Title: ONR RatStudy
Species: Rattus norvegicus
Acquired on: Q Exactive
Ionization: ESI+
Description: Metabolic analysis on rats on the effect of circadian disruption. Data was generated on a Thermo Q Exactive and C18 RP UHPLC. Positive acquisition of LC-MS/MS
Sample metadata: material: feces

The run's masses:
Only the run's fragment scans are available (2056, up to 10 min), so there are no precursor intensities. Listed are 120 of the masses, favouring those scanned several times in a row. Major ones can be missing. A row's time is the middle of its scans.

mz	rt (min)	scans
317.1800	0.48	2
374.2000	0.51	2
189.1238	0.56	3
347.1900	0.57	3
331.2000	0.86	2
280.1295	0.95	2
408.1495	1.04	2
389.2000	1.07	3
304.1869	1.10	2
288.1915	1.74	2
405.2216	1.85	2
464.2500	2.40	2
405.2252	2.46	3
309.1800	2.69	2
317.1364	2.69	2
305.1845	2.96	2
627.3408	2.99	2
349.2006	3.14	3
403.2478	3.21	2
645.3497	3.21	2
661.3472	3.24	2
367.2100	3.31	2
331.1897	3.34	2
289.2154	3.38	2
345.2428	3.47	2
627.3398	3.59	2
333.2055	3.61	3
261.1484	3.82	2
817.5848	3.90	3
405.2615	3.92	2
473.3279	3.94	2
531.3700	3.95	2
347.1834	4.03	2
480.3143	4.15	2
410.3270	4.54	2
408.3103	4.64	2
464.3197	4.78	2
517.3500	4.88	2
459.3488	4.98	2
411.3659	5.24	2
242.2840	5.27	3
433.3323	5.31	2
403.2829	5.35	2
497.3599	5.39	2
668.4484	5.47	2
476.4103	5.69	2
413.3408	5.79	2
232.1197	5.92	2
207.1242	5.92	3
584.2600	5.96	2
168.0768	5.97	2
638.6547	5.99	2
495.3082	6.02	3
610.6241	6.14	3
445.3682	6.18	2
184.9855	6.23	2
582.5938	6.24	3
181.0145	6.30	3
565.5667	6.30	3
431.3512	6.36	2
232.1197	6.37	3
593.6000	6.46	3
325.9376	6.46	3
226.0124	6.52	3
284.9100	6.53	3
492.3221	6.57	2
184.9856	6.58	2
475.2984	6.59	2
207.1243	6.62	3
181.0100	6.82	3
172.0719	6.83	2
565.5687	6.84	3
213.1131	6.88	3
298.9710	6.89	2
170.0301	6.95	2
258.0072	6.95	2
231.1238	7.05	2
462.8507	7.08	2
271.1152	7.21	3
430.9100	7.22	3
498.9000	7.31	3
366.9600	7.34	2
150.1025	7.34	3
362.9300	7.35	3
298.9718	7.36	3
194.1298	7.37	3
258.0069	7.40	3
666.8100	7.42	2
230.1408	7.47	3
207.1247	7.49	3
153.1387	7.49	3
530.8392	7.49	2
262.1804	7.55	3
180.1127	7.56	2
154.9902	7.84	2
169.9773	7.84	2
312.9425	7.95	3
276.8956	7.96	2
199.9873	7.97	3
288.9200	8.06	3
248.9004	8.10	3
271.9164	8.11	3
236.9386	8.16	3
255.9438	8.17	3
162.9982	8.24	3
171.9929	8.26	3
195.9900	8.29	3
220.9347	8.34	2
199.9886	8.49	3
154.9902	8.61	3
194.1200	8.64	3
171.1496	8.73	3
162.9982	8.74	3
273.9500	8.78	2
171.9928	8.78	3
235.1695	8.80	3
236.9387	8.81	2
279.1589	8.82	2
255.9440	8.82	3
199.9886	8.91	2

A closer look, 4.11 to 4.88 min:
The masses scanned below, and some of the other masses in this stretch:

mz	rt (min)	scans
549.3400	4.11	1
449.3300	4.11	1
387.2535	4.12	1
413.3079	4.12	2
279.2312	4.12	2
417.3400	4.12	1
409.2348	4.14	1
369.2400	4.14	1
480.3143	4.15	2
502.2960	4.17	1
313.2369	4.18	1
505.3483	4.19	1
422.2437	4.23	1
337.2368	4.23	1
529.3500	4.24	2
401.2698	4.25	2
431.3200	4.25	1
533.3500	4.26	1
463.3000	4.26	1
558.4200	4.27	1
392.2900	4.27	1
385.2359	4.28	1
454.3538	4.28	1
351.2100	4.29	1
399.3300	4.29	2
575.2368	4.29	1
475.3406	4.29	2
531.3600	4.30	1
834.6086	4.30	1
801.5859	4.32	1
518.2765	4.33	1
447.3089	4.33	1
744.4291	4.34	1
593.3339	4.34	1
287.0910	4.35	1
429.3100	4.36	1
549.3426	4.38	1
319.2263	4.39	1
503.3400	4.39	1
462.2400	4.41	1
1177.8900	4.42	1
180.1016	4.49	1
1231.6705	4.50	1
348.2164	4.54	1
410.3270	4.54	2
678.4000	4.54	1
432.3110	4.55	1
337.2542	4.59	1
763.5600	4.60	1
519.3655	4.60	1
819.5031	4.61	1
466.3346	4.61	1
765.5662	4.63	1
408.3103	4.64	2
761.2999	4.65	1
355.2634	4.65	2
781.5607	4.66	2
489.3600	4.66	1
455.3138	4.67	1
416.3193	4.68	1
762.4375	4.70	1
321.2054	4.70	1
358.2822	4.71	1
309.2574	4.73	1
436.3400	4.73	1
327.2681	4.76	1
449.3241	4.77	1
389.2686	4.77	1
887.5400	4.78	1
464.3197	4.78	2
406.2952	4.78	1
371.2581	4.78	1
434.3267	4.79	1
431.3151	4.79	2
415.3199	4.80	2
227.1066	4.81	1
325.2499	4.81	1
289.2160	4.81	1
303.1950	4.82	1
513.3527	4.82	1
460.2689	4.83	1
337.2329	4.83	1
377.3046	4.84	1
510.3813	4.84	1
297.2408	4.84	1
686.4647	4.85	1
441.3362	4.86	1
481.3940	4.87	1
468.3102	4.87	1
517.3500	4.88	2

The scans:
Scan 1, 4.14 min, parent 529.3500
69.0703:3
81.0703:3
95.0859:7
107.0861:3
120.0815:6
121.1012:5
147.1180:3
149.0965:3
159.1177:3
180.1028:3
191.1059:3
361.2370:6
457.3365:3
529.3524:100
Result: By mass alone: 159.1177 C12H15+, 149.0965 C10H13O+, 121.1012 C9H13+, 120.0815 C8H10N+, 107.0861 C8H11+, 95.0859 C7H11+, 81.0703 C6H9+, 69.0703 C5H9+. Often a marker: 120.0815 (phenylalanine immonium); isomers are possible.

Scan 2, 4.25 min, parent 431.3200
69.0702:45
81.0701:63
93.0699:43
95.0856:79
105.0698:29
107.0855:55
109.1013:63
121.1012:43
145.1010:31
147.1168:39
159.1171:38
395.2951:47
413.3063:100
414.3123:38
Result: By mass alone: 159.1171 C12H15+, 147.1168 C11H15+, 145.1010 C11H13+, 121.1012 C9H13+, 109.1013 C8H13+, 107.0855 C8H11+, 105.0698 C8H9+, 95.0856 C7H11+, 93.0699 C7H9+, 81.0701 C6H9+, 69.0702 C5H9+. Formula candidates: C24H47O4S+, score 0.29.

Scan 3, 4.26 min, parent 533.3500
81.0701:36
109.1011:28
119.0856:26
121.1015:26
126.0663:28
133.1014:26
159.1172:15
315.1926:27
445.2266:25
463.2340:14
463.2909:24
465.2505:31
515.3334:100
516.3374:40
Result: By mass alone: 159.1172 C12H15+, 133.1014 C10H13+, 121.1015 C9H13+, 119.0856 C9H11+, 109.1011 C8H13+, 81.0701 C6H9+.

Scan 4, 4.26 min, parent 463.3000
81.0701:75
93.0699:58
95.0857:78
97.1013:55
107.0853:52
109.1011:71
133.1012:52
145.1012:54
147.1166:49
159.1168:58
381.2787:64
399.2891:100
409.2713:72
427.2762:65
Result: Formula candidates: C26H43N2O3S+, score 0.53. If right, neutral C26H42N2O3S, [M+H]+. Under C26H43N2O3S+: fragment formulas: 427.2762 C26H39N2OS+, 399.2891 C26H39O3+, 381.2787 C26H37O2+, 159.1168 C12H15+, 147.1166 C11H15+, 145.1012 C11H13+, 133.1012 C10H13+, 109.1011 C8H13+, 107.0853 C8H11+, 97.1013 C7H13+, 95.0857 C7H11+, 93.0699 C7H9+, 81.0701 C6H9+. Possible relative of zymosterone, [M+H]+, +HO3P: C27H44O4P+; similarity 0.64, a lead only.

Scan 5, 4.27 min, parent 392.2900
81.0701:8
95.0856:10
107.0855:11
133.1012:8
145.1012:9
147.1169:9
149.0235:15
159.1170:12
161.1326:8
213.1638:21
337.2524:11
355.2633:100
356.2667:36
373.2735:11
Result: By mass alone: 161.1326 C12H17+, 159.1170 C12H15+, 147.1169 C11H15+, 145.1012 C11H13+, 133.1012 C10H13+, 107.0855 C8H11+, 95.0856 C7H11+, 81.0701 C6H9+.

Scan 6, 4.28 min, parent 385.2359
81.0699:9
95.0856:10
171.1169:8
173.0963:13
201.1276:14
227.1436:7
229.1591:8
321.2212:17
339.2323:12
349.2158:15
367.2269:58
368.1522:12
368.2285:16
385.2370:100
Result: Tentative composition C24H33O4+. Confidence 0.55.
Assigned peaks:
- 385.2370 C24H33O4+ (precursor)
- 367.2269 C24H31O3+ loss of H2O
- 349.2158 C24H29O2+ loss of 2 H2O
- 339.2323 C23H31O2+ loss of CH2O2
- 321.2212 C23H29O+ loss of CH2O2 + H2O
- 229.1591 C16H21O+
- 227.1436 C16H19O+
- 201.1276 C14H17O+
- 173.0963 C12H13O+
- 171.1169 C13H15+
- 95.0856 C7H11+
- 81.0699 C6H9+

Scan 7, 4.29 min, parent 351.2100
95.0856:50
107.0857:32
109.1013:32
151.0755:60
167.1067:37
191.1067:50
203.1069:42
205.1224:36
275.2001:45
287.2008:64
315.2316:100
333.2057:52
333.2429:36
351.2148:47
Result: By mass alone: 109.1013 C8H13+, 107.0857 C8H11+, 95.0856 C7H11+.

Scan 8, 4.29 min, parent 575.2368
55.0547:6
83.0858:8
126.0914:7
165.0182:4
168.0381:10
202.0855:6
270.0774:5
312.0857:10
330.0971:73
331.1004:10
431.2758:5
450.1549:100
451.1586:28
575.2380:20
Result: By mass alone: 83.0858 C6H11+, 55.0547 C4H7+.

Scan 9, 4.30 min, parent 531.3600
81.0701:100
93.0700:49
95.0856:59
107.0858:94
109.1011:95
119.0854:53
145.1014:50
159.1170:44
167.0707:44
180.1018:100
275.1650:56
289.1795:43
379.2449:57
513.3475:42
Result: Precursor loses H2O to 513.3475. By mass alone: 159.1170 C12H15+, 145.1014 C11H13+, 119.0854 C9H11+, 109.1011 C8H13+, 107.0858 C8H11+, 95.0856 C7H11+, 93.0700 C7H9+, 81.0701 C6H9+. Formula candidates: C34H47N2O3+, score 0.29.

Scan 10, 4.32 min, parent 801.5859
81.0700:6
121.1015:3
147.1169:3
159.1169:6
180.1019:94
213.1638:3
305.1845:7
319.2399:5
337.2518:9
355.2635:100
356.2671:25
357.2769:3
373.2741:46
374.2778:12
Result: By mass alone: 159.1169 C12H15+, 81.0700 C6H9+.

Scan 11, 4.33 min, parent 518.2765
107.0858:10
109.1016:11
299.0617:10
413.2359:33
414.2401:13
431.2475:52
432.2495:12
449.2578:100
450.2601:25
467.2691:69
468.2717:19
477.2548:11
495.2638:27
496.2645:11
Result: By mass alone: 109.1016 C8H13+, 107.0858 C8H11+.

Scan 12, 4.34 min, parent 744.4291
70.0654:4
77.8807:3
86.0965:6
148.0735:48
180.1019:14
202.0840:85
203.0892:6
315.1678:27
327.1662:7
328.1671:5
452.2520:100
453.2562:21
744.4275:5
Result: By mass alone: 86.0965 C5H12N+. Formula candidates: C39H63NNaO11+, score 0.31.

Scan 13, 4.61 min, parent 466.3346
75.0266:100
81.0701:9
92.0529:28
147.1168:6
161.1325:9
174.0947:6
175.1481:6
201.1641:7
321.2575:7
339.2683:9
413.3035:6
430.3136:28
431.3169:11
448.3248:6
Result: Likely formula C27H47NO3S ([M+H]+, ion C27H48NO3S+). Confidence 0.84. Class: Steroids and steroid derivatives.
Candidates for C27H47NO3S [M+H]+, with the chance of each:
- CSCCNC(=O)CCC(C)C1CCC2C3CCC4CC(O)CCC4(C)C3CC(O)C12C (0.16)
- CSCCNC(=O)CCC(C)C1CCC2C3C(O)CC4CC(O)CCC4(C)C3CCC12C (0.11)
- CSCCNC(=O)CCC(C)C1CCC2C3CC(O)C4CC(O)CCC4(C)C3CCC12C (in silico) (0.03)
- not listed (0.70)
Assigned peaks:
- 448.3248 C27H46NO2S+ loss of H2O
- 430.3136 C27H44NOS+ loss of 2 H2O
- 339.2683 C24H35O+
- 321.2575 C24H33+
- 201.1641 C15H21+
- 175.1481 C13H19+
- 174.0947 C8H16NOS+
- 161.1325 C12H17+
- 147.1168 C11H15+
- 92.0529 C3H10NS+
- 81.0701 C6H9+
- 75.0266 C3H7S+

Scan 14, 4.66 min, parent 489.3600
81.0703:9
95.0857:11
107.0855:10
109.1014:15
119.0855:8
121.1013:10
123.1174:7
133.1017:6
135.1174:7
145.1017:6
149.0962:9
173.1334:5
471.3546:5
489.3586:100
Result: Composition C30H49O5+; not identified further. Confidence 1.00. Class: Prenol lipids.
Assigned peaks:
- 489.3586 C30H49O5+ (precursor)
- 173.1334 C13H17+
- 149.0962 C10H13O+
- 145.1017 C11H13+
- 135.1174 C10H15+
- 133.1017 C10H13+
- 123.1174 C9H15+
- 121.1013 C9H13+
- 119.0855 C9H11+
- 109.1014 C8H13+
- 107.0855 C8H11+
- 95.0857 C7H11+
- 81.0703 C6H9+

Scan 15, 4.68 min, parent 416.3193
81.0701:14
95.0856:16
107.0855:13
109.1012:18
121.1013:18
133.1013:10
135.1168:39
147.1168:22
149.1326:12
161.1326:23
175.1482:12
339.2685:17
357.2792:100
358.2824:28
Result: Composition C26H42NO3+; not identified further. Confidence 0.96. Class: Steroids and steroid derivatives.
Assigned peaks:
- 357.2792 C24H37O2+ loss of C2H5NO
- 339.2685 C24H35O+ loss of C2H7NO2
- 175.1482 C13H19+
- 161.1326 C12H17+
- 149.1326 C11H17+
- 147.1168 C11H15+
- 135.1168 C10H15+
- 133.1013 C10H13+
- 121.1013 C9H13+
- 109.1012 C8H13+
- 107.0855 C8H11+
- 95.0856 C7H11+
- 81.0701 C6H9+

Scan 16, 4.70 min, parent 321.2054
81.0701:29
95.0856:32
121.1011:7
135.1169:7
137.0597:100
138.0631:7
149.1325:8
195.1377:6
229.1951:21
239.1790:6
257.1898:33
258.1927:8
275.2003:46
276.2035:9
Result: Likely formula C19H28O4 ([M+H]+, ion C19H29O4+). Confidence 0.95.
Assigned peaks:
- 275.2003 C18H27O2+ loss of CH2O2
- 257.1898 C18H25O+ loss of CH2O2 + H2O
- 239.1790 C18H23+
- 229.1951 C17H25+ loss of C2H4O4
- 195.1377 C12H19O2+
- 149.1325 C11H17+
- 137.0597 C8H9O2+
- 135.1169 C10H15+
- 121.1011 C9H13+
- 95.0856 C7H11+
- 81.0701 C6H9+

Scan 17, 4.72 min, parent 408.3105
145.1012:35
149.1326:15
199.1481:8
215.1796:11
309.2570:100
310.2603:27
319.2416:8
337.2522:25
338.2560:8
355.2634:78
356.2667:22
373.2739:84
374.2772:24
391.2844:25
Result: C24H38O4, [M+NH4]+: 12-Ketolithocholic acid or an isomer (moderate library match). CC(CCC(=O)O)C1CCC2C3CCC4CC(O)CCC4(C)C3CC(=O)C12C. Class: Steroids and steroid derivatives.
Assigned peaks:
- 391.2844 C24H39O4+ loss of NH3
- 373.2739 C24H37O3+ loss of H2O + NH3
- 355.2634 C24H35O2+ loss of 2 H2O + NH3
- 337.2522 C24H33O+
- 309.2570 C23H33+
- 215.1796 C16H23+
- 199.1481 C15H19+
- 149.1326 C11H17+
- 145.1012 C11H13+

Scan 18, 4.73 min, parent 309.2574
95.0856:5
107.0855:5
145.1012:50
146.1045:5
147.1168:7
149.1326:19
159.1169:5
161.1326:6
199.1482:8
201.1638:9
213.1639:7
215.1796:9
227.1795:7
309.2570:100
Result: Composition C23H33+; not identified further. May be an in-source fragment. Confidence 0.92.
Assigned peaks:
- 309.2570 C23H33+ (precursor)
- 227.1795 C17H23+ loss of C6H10
- 215.1796 C16H23+ loss of C7H10
- 213.1639 C16H21+ loss of C7H12
- 201.1638 C15H21+
- 199.1482 C15H19+
- 161.1326 C12H17+
- 159.1169 C12H15+
- 149.1326 C11H17+
- 147.1168 C11H15+
- 145.1012 C11H13+
- 107.0855 C8H11+
- 95.0856 C7H11+

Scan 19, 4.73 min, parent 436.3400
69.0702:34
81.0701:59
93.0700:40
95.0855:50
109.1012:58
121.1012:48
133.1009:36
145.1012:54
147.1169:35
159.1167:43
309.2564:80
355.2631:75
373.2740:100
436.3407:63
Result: Composition C26H46NO4+; not identified further. Confidence 0.99. Class: Steroids and steroid derivatives.
Assigned peaks:
- 436.3407 C26H46NO4+ (precursor)
- 373.2740 C24H37O3+
- 355.2631 C24H35O2+
- 309.2564 C23H33+
- 159.1167 C12H15+
- 147.1169 C11H15+
- 145.1012 C11H13+
- 133.1009 C10H13+
- 121.1012 C9H13+
- 109.1012 C8H13+
- 95.0855 C7H11+
- 93.0700 C7H9+
- 81.0701 C6H9+
- 69.0702 C5H9+

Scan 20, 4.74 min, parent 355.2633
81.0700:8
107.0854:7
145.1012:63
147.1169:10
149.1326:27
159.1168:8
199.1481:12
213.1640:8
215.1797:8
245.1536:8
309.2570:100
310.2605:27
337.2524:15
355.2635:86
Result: Elutes with scan 17, and the two masses fit one molecule, C24H38O4, as [M+NH4]+ there and [M+H-2H2O]+ here. The ion is then C24H35O2+.
Assigned peaks:
- 355.2635 C24H35O2+ (precursor)
- 337.2524 C24H33O+ loss of H2O
- 309.2570 C23H33+ loss of CH2O2
- 245.1536 C16H21O2+
- 215.1797 C16H23+
- 213.1640 C16H21+
- 199.1481 C15H19+
- 159.1168 C12H15+
- 149.1326 C11H17+
- 147.1169 C11H15+
- 145.1012 C11H13+
- 107.0854 C8H11+
- 81.0700 C6H9+

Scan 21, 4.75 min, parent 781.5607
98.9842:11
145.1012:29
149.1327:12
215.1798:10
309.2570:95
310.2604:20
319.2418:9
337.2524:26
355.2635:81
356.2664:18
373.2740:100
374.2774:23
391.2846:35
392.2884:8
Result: Elutes with scan 17, and together they fit one molecule, C24H38O4, as [M+NH4]+ there and [2M+H]+ here. The ion is then C48H77O8+.
Assigned peaks:
- 391.2846 C24H39O4+
- 373.2740 C24H37O3+
- 355.2635 C24H35O2+
- 337.2524 C24H33O+
- 319.2418 C24H31+
- 309.2570 C23H33+
- 215.1798 C16H23+
- 149.1327 C11H17+
- 145.1012 C11H13+

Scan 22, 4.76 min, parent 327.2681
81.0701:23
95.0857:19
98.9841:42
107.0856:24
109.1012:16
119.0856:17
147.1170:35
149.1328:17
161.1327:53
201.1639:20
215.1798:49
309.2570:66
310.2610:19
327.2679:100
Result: Composition C23H35O+; not identified further. Confidence 0.91.
Candidates, with the chance of each:
- C=C1C=CCC23CCC4C(CCC5CC(O)CCC54C)C2CCC13 as [M+H]+ (0.23)
- C#CC(C)C1CCC2C3CC=C4CC(O)CCC4(C)C3CCC12C as [M+H]+ (0.10)
- C=C=CC(O)C1CCC2C3CCC4CC(O)CCC4(C)C3CCC12C as [M+H-H2O]+ (0.05)
- not listed (0.62)
Assigned peaks:
- 327.2679 C23H35O+ (precursor)
- 309.2570 C23H33+ loss of H2O
- 215.1798 C16H23+
- 201.1639 C15H21+
- 161.1327 C12H17+
- 149.1328 C11H17+
- 147.1170 C11H15+
- 119.0856 C9H11+
- 109.1012 C8H13+
- 107.0856 C8H11+
- 95.0857 C7H11+
- 81.0701 C6H9+

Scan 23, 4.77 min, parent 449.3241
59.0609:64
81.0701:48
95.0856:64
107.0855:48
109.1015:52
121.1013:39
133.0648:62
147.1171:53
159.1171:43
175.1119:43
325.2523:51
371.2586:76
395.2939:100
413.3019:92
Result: Likely formula C27H44O5 ([M+H]+, ion C27H45O5+). Confidence 0.70.
Assigned peaks:
- 395.2939 C27H39O2+ loss of 3 H2O
- 371.2586 C24H35O3+
- 175.1119 C12H15O+
- 159.1171 C12H15+
- 147.1171 C11H15+
- 133.0648 C9H9O+
- 121.1013 C9H13+
- 109.1015 C8H13+
- 107.0855 C8H11+
- 95.0856 C7H11+
- 81.0701 C6H9+

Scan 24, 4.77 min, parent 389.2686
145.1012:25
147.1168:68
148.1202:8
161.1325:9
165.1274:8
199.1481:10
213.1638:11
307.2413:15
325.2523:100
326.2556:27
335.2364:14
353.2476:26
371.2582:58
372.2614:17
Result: Composition C24H37O4+; not identified further. Confidence 1.00. Class: Steroids and steroid derivatives.
Assigned peaks:
- 371.2582 C24H35O3+ loss of H2O
- 353.2476 C24H33O2+ loss of 2 H2O
- 335.2364 C24H31O+ loss of 3 H2O
- 325.2523 C23H33O+ loss of CH2O2 + H2O
- 307.2413 C23H31+
- 213.1638 C16H21+
- 199.1481 C15H19+
- 165.1274 C11H17O+
- 161.1325 C12H17+
- 147.1168 C11H15+
- 145.1012 C11H13+

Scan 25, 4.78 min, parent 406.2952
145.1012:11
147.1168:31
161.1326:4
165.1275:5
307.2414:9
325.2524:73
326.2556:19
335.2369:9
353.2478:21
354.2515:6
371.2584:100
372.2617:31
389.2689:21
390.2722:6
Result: Likely formula C24H36O4 ([M+NH4]+, ion C24H40NO4+). Confidence 0.98.
Candidates for C24H36O4 [M+NH4]+, with the chance of each:
- 3,12-Diketocholanic acid, CC(CCC(=O)O)C1CCC2C3CCC4CC(=O)CCC4(C)C3CC(=O)C12C (0.45)
- 3,7-Diketocholanic acid, CC(CCC(=O)O)C1CCC2C3C(=O)CC4CC(=O)CCC4(C)C3CCC12C (0.07)
- not listed (0.48)
Assigned peaks:
- 389.2689 C24H37O4+ loss of NH3
- 371.2584 C24H35O3+ loss of H2O + NH3
- 353.2478 C24H33O2+ loss of 2 H2O + NH3
- 335.2369 C24H31O+
- 325.2524 C23H33O+
- 307.2414 C23H31+
- 165.1275 C11H17O+
- 161.1326 C12H17+
- 147.1168 C11H15+
- 145.1012 C11H13+

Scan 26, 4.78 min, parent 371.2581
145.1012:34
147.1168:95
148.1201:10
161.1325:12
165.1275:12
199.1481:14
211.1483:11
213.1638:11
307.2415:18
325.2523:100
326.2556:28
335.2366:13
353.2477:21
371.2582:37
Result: Appears at about the same time as scan 25, and the two masses fit one molecule, C24H36O4, as [M+NH4]+ there and [M+H-H2O]+ here. So this ion is probably C24H35O3+.
Assigned peaks:
- 371.2582 C24H35O3+ (precursor)
- 353.2477 C24H33O2+ loss of H2O
- 335.2366 C24H31O+ loss of 2 H2O
- 325.2523 C23H33O+ loss of CH2O2
- 307.2415 C23H31+ loss of CH2O2 + H2O
- 213.1638 C16H21+
- 211.1483 C16H19+
- 199.1481 C15H19+
- 165.1275 C11H17O+
- 161.1325 C12H17+
- 147.1168 C11H15+
- 145.1012 C11H13+

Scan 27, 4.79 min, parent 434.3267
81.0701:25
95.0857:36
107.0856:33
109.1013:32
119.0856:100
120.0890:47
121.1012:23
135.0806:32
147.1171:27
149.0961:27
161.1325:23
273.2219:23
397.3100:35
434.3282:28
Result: Composition C26H44NO4+; not identified further. Confidence 0.93.
Assigned peaks:
- 434.3282 C26H44NO4+ (precursor)
- 273.2219 C19H29O+
- 161.1325 C12H17+
- 149.0961 C10H13O+
- 147.1171 C11H15+
- 135.0806 C9H11O+
- 121.1012 C9H13+
- 119.0856 C9H11+
- 109.1013 C8H13+
- 107.0856 C8H11+
- 95.0857 C7H11+
- 81.0701 C6H9+

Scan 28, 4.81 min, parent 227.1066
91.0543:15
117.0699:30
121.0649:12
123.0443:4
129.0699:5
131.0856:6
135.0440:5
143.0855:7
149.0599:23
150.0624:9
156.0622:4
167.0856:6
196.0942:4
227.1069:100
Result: Composition C15H15O2+; not identified further. Confidence 1.00.
Assigned peaks:
- 227.1069 C15H15O2+ (precursor)
- 167.0856 C13H11+ loss of C2H4O2
- 149.0599 C9H9O2+ loss of C6H6
- 143.0855 C11H11+ loss of C4H4O2
- 135.0440 C8H7O2+ loss of C7H8
- 131.0856 C10H11+ loss of C5H4O2
- 129.0699 C10H9+ loss of C5H6O2
- 123.0443 C7H7O2+
- 121.0649 C8H9O+
- 117.0699 C9H9+
- 91.0543 C7H7+

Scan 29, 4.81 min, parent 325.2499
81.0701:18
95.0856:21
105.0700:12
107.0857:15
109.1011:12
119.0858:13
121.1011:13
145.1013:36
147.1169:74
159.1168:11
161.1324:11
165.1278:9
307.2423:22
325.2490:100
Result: Formula candidates: C18H33N2O3+, score 0.77; C21H34NaO+, score 0.15. If right, neutral C18H32N2O3, [M+H]+. Under C18H33N2O3+: assigned product ions: 165.1278 C11H17O+, 161.1324 C12H17+, 159.1168 C12H15+, 147.1169 C11H15+, 145.1013 C11H13+, 121.1011 C9H13+, 119.0858 C9H11+, 109.1011 C8H13+, 107.0857 C8H11+, 105.0700 C8H9+, 95.0856 C7H11+, 81.0701 C6H9+.

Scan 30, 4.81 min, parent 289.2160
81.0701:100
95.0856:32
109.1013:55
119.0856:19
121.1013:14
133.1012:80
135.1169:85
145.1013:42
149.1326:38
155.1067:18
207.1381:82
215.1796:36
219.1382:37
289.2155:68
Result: Composition C19H29O2+; not identified further. Confidence 1.00.
Assigned peaks:
- 289.2155 C19H29O2+ (precursor)
- 219.1382 C14H19O2+ loss of C5H10
- 215.1796 C16H23+ loss of C3H6O2
- 207.1381 C13H19O2+ loss of C6H10
- 155.1067 C9H15O2+
- 149.1326 C11H17+
- 145.1013 C11H13+
- 135.1169 C10H15+
- 133.1012 C10H13+
- 121.1013 C9H13+
- 119.0856 C9H11+
- 109.1013 C8H13+
- 95.0856 C7H11+
- 81.0701 C6H9+

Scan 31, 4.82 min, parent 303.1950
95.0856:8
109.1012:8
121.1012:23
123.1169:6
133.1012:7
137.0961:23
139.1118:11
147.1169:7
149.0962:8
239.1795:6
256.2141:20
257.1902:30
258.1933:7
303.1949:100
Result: Composition C19H27O3+; not identified further. Confidence 1.00. Class: Prenol lipids.
Assigned peaks:
- 303.1949 C19H27O3+ (precursor)
- 257.1902 C18H25O+ loss of CH2O2
- 239.1795 C18H23+ loss of CH2O2 + H2O
- 149.0962 C10H13O+
- 147.1169 C11H15+
- 139.1118 C9H15O+
- 137.0961 C9H13O+
- 133.1012 C10H13+
- 123.1169 C9H15+
- 121.1012 C9H13+
- 109.1012 C8H13+
- 95.0856 C7H11+

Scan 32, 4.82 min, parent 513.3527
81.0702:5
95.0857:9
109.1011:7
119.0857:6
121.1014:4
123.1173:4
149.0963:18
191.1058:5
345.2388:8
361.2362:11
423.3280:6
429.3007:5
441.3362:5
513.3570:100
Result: By mass alone: 149.0963 C10H13O+, 123.1173 C9H15+, 121.1014 C9H13+, 119.0857 C9H11+, 109.1011 C8H13+, 95.0857 C7H11+, 81.0702 C6H9+.

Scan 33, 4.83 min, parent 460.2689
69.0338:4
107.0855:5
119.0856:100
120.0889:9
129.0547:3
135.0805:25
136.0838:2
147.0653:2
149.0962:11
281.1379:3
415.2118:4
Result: Tentative composition C26H38NO6+. This scan alone may not settle the call. Confidence 0.77.
Assigned peaks:
- 149.0962 C10H13O+
- 135.0805 C9H11O+
- 119.0856 C9H11+
- 107.0855 C8H11+

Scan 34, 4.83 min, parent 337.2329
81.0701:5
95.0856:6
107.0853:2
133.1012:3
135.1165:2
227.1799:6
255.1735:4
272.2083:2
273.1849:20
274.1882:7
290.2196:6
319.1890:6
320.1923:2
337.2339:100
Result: Tentative composition C18H34NaO4+. This ion alone may not settle the call.

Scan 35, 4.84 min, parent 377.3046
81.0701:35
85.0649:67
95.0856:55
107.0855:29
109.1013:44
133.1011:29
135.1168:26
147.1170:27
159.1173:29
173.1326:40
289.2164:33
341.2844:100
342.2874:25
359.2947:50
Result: Composition C24H41O3+; not identified further. Confidence 1.00. Class: Steroids and steroid derivatives.
Assigned peaks:
- 359.2947 C24H39O2+ loss of H2O
- 341.2844 C24H37O+ loss of 2 H2O
- 289.2164 C19H29O2+ loss of C5H12O
- 173.1326 C13H17+
- 159.1173 C12H15+
- 147.1170 C11H15+
- 135.1168 C10H15+
- 133.1011 C10H13+
- 109.1013 C8H13+
- 107.0855 C8H11+
- 95.0856 C7H11+
- 85.0649 C5H9O+
- 81.0701 C6H9+

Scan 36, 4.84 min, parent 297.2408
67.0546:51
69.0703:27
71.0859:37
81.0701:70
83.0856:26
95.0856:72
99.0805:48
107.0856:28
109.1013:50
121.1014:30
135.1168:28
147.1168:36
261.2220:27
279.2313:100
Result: Tentative composition C18H33O3+. This scan alone may not settle the call. Confidence 0.89.
Assigned peaks:
- 279.2313 C18H31O2+ loss of H2O
- 261.2220 C18H29O+ loss of 2 H2O
- 147.1168 C11H15+
- 135.1168 C10H15+
- 121.1014 C9H13+
- 109.1013 C8H13+
- 107.0856 C8H11+
- 99.0805 C6H11O+
- 95.0856 C7H11+
- 83.0856 C6H11+
- 81.0701 C6H9+
- 71.0859 C5H11+
- 69.0703 C5H9+
- 67.0546 C5H7+

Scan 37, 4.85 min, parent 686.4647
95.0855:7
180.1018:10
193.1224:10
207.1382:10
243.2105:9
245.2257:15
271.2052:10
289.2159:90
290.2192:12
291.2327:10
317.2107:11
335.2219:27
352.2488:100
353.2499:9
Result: Tentative composition C40H64NO8+. This ion alone may not settle the call. Confidence 0.60.
Assigned peaks:
- 352.2488 C20H34NO4+
- 335.2219 C20H31O4+
- 317.2107 C20H29O3+
- 291.2327 C19H31O2+
- 289.2159 C19H29O2+
- 271.2052 C19H27O+
- 245.2257 C18H29+
- 243.2105 C18H27+
- 207.1382 C13H19O2+
- 193.1224 C12H17O2+
- 180.1018 C10H14NO2+
- 95.0855 C7H11+

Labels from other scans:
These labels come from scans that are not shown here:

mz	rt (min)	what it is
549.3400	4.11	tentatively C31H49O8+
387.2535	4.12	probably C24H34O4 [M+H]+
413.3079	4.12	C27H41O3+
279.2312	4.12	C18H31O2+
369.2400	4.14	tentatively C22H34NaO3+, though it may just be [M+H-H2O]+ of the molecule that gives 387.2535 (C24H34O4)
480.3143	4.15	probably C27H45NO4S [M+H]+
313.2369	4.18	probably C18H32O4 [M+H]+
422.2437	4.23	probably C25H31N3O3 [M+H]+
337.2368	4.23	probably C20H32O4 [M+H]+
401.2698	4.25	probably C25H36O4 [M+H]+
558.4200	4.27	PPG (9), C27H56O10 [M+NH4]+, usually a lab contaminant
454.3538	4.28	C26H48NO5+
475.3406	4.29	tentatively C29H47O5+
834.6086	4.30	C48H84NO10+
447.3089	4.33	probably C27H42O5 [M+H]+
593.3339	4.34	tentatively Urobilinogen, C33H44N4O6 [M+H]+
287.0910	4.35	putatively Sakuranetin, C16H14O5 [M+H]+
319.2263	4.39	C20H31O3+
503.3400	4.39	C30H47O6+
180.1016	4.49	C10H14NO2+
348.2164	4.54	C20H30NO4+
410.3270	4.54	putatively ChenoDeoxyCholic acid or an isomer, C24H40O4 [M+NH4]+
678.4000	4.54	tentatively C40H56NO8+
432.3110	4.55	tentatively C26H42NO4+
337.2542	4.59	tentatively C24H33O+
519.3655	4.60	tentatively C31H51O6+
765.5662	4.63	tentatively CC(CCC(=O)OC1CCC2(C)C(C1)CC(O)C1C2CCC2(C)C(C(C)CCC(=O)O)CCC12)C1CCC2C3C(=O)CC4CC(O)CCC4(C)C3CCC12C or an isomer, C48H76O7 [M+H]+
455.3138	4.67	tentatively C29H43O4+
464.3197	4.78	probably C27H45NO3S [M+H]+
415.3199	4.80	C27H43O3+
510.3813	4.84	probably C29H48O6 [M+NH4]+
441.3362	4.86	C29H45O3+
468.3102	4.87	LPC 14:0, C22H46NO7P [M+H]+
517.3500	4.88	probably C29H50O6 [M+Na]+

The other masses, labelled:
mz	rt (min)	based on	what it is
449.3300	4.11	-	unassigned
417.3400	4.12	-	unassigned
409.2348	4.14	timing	probably [M+Na]+ of the molecule that gives 387.2535 (C24H34O4)
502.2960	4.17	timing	probably [M+Na]+ of the molecule that gives 480.3143 (C27H45NO4S)
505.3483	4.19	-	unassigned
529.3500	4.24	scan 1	unassigned
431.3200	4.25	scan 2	unassigned
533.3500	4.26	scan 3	unassigned
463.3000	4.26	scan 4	unassigned
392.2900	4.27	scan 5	unassigned
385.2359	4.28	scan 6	tentatively C24H33O4+
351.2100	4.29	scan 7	unassigned
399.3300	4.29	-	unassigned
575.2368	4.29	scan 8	unassigned
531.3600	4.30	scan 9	unassigned
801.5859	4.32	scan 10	unassigned
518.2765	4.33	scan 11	unassigned
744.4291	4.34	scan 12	unassigned
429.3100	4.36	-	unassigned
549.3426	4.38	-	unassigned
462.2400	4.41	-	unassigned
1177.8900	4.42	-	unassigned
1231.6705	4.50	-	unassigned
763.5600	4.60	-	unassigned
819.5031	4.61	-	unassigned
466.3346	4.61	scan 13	probably C27H47NO3S [M+H]+
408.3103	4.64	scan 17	tentatively 12-Ketolithocholic acid or an isomer, C24H38O4 [M+NH4]+
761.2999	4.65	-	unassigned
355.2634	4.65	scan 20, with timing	probably [M+H-2H2O]+ of the molecule that gives 408.3103 (tentatively 12-Ketolithocholic acid or an isomer)
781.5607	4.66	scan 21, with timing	probably [2M+H]+ of the molecule that gives 408.3103 (tentatively 12-Ketolithocholic acid or an isomer)
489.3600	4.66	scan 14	C30H49O5+
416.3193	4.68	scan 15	C26H42NO3+
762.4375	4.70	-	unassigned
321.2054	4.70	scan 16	probably C19H28O4 [M+H]+
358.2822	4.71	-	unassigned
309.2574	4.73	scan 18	probably C23H33+
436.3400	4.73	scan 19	C26H46NO4+
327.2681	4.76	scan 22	C23H35O+
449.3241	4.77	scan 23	probably C27H44O5 [M+H]+
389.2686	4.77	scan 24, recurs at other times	C24H37O4+ (perhaps background, or a peak's tail)
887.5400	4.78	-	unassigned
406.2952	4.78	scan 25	probably C24H36O4 [M+NH4]+
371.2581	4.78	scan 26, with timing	probably [M+H-H2O]+ of the molecule that gives 406.2952 (C24H36O4)
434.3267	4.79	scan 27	C26H44NO4+
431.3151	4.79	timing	probably [M+H-H2O]+ of the molecule that gives 449.3241 (C27H44O5)
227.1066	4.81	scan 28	C15H15O2+
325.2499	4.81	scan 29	unassigned
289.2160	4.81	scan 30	C19H29O2+
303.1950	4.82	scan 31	C19H27O3+
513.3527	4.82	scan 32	unassigned
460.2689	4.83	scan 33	tentatively C26H38NO6+
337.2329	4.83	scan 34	tentatively C18H34NaO4+
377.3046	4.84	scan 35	C24H41O3+
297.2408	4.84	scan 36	tentatively C18H33O3+
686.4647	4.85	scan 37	tentatively C40H64NO8+
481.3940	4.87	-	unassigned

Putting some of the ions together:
- At 4.12 min, 2 masses probably come from one molecule, C24H34O4: 387.2535 [M+H]+ and 409.2348 [M+Na]+.
- At 4.15 min, 2 masses probably come from one molecule, C27H45NO4S: 480.3143 [M+H]+ and 502.2960 [M+Na]+.
- At 4.64 min, 3 masses probably come from one molecule, tentatively 12-Ketolithocholic acid or an isomer (C24H38O4): 408.3103 [M+NH4]+, 355.2634 [M+H-2H2O]+ and 781.5607 [2M+H]+.
- At 4.77 min, 2 masses probably come from one molecule, C27H44O5: 449.3241 [M+H]+ and 431.3151 [M+H-H2O]+.
- At 4.78 min, 2 masses probably come from one molecule, C24H36O4: 406.2952 [M+NH4]+ and 371.2581 [M+H-H2O]+.